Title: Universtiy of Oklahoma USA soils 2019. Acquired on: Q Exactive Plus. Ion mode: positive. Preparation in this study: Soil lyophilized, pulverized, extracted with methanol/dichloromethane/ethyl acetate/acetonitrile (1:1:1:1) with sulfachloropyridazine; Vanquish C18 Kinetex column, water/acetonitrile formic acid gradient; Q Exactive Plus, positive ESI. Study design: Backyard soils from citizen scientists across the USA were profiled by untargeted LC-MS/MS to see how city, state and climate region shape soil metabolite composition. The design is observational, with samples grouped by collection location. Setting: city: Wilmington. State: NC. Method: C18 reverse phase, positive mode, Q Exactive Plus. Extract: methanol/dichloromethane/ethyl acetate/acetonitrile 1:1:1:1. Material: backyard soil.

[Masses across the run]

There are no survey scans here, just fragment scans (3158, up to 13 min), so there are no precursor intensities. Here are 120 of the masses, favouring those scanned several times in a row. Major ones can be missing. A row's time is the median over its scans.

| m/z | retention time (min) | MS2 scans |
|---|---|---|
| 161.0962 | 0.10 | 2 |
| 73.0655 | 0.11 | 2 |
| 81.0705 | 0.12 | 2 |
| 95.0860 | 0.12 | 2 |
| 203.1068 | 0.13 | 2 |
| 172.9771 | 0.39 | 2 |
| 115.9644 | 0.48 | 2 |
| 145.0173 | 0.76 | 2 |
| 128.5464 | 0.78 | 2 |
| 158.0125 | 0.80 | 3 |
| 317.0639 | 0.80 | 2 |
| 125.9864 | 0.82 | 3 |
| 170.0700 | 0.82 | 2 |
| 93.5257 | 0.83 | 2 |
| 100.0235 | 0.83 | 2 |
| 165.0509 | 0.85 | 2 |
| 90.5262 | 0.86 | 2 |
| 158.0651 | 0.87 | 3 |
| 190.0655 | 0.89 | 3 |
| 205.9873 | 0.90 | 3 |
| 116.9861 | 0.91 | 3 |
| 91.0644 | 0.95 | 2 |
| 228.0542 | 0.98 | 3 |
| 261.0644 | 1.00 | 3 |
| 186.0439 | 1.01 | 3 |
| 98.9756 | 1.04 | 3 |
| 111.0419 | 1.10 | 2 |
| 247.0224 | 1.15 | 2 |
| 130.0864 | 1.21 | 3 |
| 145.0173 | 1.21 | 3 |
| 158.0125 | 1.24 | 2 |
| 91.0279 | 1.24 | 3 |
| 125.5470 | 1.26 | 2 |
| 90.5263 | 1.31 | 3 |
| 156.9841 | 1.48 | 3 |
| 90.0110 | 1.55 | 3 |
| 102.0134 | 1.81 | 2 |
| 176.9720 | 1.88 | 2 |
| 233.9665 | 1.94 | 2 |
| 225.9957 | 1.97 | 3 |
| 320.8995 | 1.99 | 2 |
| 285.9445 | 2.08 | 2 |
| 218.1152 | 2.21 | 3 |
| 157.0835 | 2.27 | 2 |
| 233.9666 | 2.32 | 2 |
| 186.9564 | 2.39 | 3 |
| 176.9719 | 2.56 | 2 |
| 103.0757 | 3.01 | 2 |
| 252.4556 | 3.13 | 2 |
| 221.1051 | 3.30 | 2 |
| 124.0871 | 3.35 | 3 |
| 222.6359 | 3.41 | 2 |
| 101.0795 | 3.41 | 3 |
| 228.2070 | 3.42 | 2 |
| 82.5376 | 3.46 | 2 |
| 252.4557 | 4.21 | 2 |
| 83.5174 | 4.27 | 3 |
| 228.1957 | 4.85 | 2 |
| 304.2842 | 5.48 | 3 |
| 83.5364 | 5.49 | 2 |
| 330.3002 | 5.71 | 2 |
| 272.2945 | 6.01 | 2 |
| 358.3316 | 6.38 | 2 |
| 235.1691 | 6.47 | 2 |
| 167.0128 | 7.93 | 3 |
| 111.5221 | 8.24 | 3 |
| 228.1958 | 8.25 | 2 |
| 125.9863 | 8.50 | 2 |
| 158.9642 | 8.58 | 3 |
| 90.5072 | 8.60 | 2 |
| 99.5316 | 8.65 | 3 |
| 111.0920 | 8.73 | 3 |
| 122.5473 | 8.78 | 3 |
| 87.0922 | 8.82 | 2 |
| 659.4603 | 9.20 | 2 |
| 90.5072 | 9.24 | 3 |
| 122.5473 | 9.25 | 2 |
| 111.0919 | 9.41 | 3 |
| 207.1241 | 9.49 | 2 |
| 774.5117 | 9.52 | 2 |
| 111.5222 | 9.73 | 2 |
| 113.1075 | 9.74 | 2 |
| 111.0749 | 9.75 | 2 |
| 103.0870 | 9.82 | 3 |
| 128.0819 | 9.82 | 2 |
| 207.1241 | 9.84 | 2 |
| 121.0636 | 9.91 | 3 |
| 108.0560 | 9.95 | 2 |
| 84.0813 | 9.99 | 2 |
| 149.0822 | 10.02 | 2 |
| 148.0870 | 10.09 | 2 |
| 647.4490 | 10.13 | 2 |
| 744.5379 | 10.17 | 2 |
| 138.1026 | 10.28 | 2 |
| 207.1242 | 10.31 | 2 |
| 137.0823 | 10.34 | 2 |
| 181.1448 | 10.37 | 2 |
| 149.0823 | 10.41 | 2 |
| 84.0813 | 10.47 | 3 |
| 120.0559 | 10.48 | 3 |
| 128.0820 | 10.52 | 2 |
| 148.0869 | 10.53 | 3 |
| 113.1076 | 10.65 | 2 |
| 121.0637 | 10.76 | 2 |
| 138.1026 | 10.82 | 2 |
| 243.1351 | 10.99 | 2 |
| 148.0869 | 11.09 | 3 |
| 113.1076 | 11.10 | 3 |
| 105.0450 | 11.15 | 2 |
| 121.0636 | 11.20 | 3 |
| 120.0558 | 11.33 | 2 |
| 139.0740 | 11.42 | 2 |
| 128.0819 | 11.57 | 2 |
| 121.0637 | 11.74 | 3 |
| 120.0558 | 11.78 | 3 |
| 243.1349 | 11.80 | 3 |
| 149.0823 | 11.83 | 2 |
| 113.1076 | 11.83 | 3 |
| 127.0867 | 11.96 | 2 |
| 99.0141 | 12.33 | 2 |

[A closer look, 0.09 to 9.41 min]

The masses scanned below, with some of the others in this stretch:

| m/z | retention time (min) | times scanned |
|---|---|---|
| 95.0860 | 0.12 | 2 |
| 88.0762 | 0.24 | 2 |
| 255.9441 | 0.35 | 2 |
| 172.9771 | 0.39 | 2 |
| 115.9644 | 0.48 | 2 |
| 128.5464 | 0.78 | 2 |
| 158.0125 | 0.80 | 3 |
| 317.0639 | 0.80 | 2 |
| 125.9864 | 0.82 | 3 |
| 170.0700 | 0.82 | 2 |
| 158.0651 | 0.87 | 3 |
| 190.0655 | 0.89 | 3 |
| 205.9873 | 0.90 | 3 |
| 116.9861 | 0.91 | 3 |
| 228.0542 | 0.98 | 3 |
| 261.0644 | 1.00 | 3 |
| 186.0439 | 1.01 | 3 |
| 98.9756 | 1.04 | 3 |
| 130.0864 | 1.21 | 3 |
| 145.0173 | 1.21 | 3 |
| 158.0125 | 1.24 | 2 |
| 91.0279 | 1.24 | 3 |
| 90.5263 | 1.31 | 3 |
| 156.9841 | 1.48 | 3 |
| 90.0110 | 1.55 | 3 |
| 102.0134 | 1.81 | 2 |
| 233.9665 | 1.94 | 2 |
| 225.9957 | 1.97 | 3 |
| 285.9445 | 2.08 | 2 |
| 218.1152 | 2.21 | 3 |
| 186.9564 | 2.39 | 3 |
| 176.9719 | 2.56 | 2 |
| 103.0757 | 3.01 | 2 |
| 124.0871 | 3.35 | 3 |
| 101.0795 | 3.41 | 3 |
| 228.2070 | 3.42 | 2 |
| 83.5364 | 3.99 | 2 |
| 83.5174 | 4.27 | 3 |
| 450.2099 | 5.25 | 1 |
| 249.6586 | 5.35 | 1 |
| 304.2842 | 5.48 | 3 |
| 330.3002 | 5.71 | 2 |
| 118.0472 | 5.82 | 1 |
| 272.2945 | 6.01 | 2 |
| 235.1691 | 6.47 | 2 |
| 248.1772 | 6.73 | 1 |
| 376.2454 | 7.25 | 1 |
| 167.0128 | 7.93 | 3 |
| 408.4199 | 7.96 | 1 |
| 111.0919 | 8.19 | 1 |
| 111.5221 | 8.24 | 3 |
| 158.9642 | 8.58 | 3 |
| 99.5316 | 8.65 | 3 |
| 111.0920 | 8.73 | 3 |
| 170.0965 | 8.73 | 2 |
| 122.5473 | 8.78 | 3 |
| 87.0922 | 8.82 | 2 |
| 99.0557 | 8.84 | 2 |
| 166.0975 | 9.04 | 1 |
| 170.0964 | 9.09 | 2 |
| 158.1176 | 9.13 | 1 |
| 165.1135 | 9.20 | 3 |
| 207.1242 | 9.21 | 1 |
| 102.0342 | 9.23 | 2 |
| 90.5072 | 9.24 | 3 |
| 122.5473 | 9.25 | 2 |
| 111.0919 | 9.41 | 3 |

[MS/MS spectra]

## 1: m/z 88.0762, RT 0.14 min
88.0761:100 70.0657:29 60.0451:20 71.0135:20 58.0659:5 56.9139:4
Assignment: Ion C4H10NO+, likely [M+H]+ of C4H9NO; structure open.
Candidates for C4H9NO [M+H]+, with the chance of each:
1-(ethylamino)ethenol, C=C(O)NCC (14%)
N,3-dimethyloxiran-2-amine, CNC1OC1C (6%)
1-methylazetidin-2-ol, CN1CCC1O (5%)
2-(1-Aziridinyl)ethanol, OCCN1CC1 (3%)
something else (72%)
Peak formulas, by exact mass:
58.0659 C3H8N+
60.0451 C2H6NO+
70.0657 C4H8N+
88.0761 C4H10NO+ precursor

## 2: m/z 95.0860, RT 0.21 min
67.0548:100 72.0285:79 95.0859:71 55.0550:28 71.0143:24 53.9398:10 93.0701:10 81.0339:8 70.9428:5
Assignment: Ion formula probably C7H11+.
Peak formulas, by exact mass:
55.0550 C4H7+
67.0548 C5H7+
95.0859 C7H11+ precursor

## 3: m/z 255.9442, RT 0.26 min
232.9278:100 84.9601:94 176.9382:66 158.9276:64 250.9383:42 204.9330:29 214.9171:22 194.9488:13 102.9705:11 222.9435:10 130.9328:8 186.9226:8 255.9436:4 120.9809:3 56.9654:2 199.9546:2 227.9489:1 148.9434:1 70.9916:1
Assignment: Likely inorganic or metal-containing ion.

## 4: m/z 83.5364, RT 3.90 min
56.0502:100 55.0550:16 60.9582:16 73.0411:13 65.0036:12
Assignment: No formula scored well. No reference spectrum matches.

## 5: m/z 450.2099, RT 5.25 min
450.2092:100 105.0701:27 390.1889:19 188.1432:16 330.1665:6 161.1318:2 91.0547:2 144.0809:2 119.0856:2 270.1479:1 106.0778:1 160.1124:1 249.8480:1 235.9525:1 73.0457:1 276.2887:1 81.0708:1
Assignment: Precursor loses C2H4O2 to 390.1889. By mass alone: 144.0809 C10H10N+, 119.0856 C9H11+, 105.0701 C8H9+, 91.0547 C7H7+. Formula candidates: C21H33NNaO8+ 0.13. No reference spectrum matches.

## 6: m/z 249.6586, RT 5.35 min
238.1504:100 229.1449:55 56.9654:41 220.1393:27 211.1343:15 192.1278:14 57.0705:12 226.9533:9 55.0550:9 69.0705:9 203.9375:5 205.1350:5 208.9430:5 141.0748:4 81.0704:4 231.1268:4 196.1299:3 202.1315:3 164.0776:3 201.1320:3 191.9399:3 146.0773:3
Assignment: No formula scored well. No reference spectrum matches.

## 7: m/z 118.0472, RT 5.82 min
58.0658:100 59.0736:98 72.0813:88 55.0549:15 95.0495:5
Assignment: By mass alone: 55.0549 C4H7+. No formula scored well. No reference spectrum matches.

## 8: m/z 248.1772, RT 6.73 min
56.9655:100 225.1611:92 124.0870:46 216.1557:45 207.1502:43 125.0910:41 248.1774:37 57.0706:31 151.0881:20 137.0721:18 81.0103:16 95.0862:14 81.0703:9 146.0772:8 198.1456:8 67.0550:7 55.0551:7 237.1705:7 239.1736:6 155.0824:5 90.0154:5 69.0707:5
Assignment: By mass alone: 95.0862 C7H11+, 81.0703 C6H9+, 69.0707 C5H9+, 67.0550 C5H7+, 57.0706 C4H9+, 55.0551 C4H7+. No formula scored well. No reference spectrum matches.

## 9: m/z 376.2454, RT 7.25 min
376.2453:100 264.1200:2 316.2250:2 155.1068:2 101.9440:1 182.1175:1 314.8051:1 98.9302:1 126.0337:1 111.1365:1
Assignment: Ion formula probably C20H35NNaO4+.
Candidates for C20H35NO4 [M+Na]+, with the chance of each:
CCCCCCCCCC(=O)OC1CC2CC(OC(C)=O)C(C1)N2C (12%)
something else (88%)
Peak formulas, by exact mass:
155.1068 C9H15O2+
182.1175 C10H16NO2+
264.1200 C12H19NNaO4+
316.2250 C18H31NNaO2+
376.2453 C20H35NNaO4+ precursor

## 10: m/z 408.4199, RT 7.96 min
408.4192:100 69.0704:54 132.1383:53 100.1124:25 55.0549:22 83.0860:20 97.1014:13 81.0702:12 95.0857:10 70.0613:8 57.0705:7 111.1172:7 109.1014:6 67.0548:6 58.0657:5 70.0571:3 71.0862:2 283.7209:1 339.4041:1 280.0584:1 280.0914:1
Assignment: Ion formula probably C27H54NO+.
Peak formulas, by exact mass:
55.0549 C4H7+
57.0705 C4H9+
58.0657 C3H8N+
67.0548 C5H7+
69.0704 C5H9+
81.0702 C6H9+
83.0860 C6H11+
95.0857 C7H11+
97.1014 C7H13+
100.1124 C6H14N+
109.1014 C8H13+
111.1172 C8H15+
132.1383 C7H18NO+
408.4192 C27H54NO+ precursor

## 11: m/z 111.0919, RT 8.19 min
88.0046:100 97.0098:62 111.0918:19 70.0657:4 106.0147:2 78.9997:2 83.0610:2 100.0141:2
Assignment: Ion formula probably C6H11N2+. This spectrum alone may not be enough to confirm it. Some main peaks are unassigned, so the spectrum may be mixed.

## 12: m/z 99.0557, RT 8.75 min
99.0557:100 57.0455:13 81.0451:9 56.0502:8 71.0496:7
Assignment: Ion C4H7N2O+, likely [M+H]+ of C4H6N2O; structure open.
Peak formulas, by exact mass:
56.0502 C3H6N+
57.0455 C2H5N2+
81.0451 C4H5N2+
99.0557 C4H7N2O+ precursor

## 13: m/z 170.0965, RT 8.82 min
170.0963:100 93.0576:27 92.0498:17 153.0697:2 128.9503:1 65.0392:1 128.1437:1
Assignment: The ion is C12H12N+.
Peak formulas, by exact mass:
92.0498 C6H6N+
93.0576 C6H7N+•
153.0697 C12H9+
170.0963 C12H12N+ precursor

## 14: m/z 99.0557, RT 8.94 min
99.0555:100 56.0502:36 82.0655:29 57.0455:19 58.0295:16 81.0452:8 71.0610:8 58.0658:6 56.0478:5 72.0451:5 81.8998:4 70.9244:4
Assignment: The ion is C4H7N2O+.
Peak formulas, by exact mass:
56.0502 C3H6N+
57.0455 C2H5N2+
58.0295 C2H4NO+
71.0610 C3H7N2+
72.0451 C3H6NO+
81.0452 C4H5N2+
99.0555 C4H7N2O+ precursor

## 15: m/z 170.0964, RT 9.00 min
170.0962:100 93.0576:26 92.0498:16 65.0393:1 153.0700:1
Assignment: The ion is C12H12N+. Likely class: Benzene and substituted derivatives.
Peak formulas, by exact mass:
92.0498 C6H6N+
93.0576 C6H7N+•
170.0962 C12H12N+ precursor

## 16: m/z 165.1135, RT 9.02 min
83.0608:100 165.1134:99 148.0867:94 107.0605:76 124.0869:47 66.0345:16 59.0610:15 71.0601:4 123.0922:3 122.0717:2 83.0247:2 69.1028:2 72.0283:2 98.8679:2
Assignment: The ion is C8H13N4+.
Peak formulas, by exact mass:
59.0610 C2H7N2+
66.0345 C4H4N+
83.0608 C4H7N2+
107.0605 C6H7N2+
124.0869 C6H10N3+
148.0867 C8H10N3+
165.1134 C8H13N4+ precursor

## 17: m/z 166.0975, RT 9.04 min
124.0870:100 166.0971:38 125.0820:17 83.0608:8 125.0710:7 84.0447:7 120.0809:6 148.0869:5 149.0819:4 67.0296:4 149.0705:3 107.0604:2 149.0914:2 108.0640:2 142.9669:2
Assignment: Ion C8H12N3O+, likely [M+H]+ of C8H11N3O; structure open.
Candidates for C8H11N3O [M+H]+, with the chance of each:
N-(2,5-dimethylpyrimidin-4-yl)acetamide, CC(=O)Nc1nc(C)ncc1C (in silico) (9%)
CC(=O)Nc1cnc(C)nc1C (in silico) (4%)
CC(=O)Nc1nc(C)cnc1C (in silico) (4%)
something else (83%)
Peak formulas, by exact mass:
83.0608 C4H7N2+
84.0447 C4H6NO+
124.0870 C6H10N3+
125.0710 C6H9N2O+
148.0869 C8H10N3+
166.0971 C8H12N3O+ precursor

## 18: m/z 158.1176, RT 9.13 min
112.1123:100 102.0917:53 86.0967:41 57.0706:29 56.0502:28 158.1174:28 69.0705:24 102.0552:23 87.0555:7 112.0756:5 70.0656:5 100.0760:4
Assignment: Ion C8H16NO2+, likely [M+H]+ of C8H15NO2; structure open.
Peak formulas, by exact mass:
56.0502 C3H6N+
57.0706 C4H9+
69.0705 C5H9+
70.0656 C4H8N+
86.0967 C5H12N+
100.0760 C5H10NO+
102.0552 C4H8NO2+
102.0917 C5H12NO+
112.0756 C6H10NO+
112.1123 C7H14N+
158.1174 C8H16NO2+ precursor

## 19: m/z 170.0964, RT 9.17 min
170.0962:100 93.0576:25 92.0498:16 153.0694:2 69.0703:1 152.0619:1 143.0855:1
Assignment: The ion is C12H12N+.
Peak formulas, by exact mass:
92.0498 C6H6N+
93.0576 C6H7N+•
153.0694 C12H9+
170.0962 C12H12N+ precursor

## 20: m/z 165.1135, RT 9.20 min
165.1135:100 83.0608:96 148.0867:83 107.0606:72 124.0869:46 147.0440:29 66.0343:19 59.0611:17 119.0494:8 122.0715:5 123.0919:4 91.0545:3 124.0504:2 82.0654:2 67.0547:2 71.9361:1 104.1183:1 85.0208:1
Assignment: The ion is C8H13N4+.
Peak formulas, by exact mass:
59.0611 C2H7N2+
66.0343 C4H4N+
83.0608 C4H7N2+
107.0606 C6H7N2+
122.0715 C6H8N3+
124.0869 C6H10N3+
148.0867 C8H10N3+
165.1135 C8H13N4+ precursor

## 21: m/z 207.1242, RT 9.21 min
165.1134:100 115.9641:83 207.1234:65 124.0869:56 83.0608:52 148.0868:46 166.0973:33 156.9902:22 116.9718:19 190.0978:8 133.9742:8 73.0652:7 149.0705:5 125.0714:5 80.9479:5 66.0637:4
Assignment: The ion is C10H15N4O+.
Peak formulas, by exact mass:
73.0652 C4H9O+
83.0608 C4H7N2+
124.0869 C6H10N3+
125.0714 C6H9N2O+
148.0868 C8H10N3+
149.0705 C8H9N2O+
165.1134 C8H13N4+
166.0973 C8H12N3O+
190.0978 C10H12N3O+
207.1234 C10H15N4O+ precursor

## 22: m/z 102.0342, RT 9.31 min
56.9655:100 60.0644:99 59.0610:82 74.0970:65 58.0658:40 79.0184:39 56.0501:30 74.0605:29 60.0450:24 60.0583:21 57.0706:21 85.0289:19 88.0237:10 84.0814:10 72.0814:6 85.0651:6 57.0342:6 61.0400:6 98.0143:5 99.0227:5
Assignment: No formula scored well. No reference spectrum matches.

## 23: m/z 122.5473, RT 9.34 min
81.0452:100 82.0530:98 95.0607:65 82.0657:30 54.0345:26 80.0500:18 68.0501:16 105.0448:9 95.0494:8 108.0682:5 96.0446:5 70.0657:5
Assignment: No formula scored well. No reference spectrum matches.

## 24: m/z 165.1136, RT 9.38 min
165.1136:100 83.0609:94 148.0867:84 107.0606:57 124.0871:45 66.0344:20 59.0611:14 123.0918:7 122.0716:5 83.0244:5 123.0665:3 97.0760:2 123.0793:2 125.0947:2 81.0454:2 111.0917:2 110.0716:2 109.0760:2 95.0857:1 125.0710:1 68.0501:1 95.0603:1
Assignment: The ion is C8H13N4+.
Peak formulas, by exact mass:
59.0611 C2H7N2+
66.0344 C4H4N+
83.0609 C4H7N2+
107.0606 C6H7N2+
122.0716 C6H8N3+
123.0918 C7H11N2+
124.0871 C6H10N3+
148.0867 C8H10N3+
165.1136 C8H13N4+ precursor

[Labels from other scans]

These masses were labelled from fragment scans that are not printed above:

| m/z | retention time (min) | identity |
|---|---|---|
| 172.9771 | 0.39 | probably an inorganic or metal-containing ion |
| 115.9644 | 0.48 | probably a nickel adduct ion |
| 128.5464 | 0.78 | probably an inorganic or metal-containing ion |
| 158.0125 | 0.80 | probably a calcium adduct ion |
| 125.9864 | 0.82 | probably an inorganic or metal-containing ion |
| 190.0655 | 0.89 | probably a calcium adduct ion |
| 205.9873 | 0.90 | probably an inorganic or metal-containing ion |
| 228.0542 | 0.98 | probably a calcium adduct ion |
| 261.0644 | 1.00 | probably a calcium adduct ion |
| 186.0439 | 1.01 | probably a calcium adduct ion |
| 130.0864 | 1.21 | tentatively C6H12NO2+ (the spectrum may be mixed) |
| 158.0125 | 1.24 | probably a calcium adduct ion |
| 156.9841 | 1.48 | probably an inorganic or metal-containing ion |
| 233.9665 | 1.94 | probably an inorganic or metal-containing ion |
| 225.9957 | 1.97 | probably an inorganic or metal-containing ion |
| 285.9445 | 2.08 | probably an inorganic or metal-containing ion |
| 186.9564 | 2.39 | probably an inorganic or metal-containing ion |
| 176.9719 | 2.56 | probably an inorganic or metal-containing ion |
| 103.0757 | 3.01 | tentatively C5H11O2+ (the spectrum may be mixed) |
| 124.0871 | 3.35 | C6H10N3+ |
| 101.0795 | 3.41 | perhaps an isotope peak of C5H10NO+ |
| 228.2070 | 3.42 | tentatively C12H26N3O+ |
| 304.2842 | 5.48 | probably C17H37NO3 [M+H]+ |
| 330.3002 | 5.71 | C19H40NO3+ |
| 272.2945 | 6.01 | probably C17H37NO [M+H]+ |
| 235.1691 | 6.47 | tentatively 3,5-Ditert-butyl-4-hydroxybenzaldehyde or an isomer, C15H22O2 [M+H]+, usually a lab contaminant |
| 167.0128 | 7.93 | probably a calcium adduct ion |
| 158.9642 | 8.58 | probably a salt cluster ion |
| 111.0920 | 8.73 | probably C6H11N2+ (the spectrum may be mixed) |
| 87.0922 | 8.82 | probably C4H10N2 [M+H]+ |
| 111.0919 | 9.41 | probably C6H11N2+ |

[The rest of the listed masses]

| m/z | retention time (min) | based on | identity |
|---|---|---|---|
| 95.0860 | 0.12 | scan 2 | tentatively C7H11+ |
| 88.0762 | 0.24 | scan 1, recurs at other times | probably C4H9NO [M+H]+ (perhaps background, or a peak's tail) |
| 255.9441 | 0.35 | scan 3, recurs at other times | probably an inorganic or metal-containing ion (perhaps background, or a peak's tail) |
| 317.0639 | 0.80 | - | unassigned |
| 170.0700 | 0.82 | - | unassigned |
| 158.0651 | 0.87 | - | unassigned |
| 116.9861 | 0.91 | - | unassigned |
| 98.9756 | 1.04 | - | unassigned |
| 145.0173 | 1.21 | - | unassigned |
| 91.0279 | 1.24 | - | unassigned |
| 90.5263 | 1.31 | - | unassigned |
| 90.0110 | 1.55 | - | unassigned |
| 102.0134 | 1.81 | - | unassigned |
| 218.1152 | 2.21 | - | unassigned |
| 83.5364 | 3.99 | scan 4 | unassigned |
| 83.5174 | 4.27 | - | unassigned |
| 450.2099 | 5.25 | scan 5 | unassigned |
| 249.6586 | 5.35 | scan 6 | unassigned |
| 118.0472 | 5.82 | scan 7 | unassigned |
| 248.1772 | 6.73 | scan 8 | unassigned |
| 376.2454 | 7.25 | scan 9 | tentatively C20H35NNaO4+ |
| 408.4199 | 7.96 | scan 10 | tentatively C27H54NO+ |
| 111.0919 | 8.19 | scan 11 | tentatively C6H11N2+ (the spectrum may be mixed) |
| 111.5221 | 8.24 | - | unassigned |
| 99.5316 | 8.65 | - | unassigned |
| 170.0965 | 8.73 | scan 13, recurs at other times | C12H12N+ (perhaps background, or a peak's tail) |
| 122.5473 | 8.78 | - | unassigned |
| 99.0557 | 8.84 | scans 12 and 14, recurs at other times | probably C4H6N2O [M+H]+ (perhaps background, or a peak's tail) |
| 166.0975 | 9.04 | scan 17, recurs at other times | probably C8H11N3O [M+H]+ (perhaps background, or a peak's tail) |
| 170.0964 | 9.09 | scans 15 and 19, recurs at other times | C12H12N+ (perhaps background, or a peak's tail) |
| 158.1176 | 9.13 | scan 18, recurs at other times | probably C8H15NO2 [M+H]+ (perhaps background, or a peak's tail) |
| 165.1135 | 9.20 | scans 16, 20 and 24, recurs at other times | C8H13N4+ (perhaps background, or a peak's tail) |
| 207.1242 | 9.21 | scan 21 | C10H15N4O+ |
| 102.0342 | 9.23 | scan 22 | unassigned |
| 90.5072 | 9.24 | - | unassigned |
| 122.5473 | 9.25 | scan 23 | unassigned |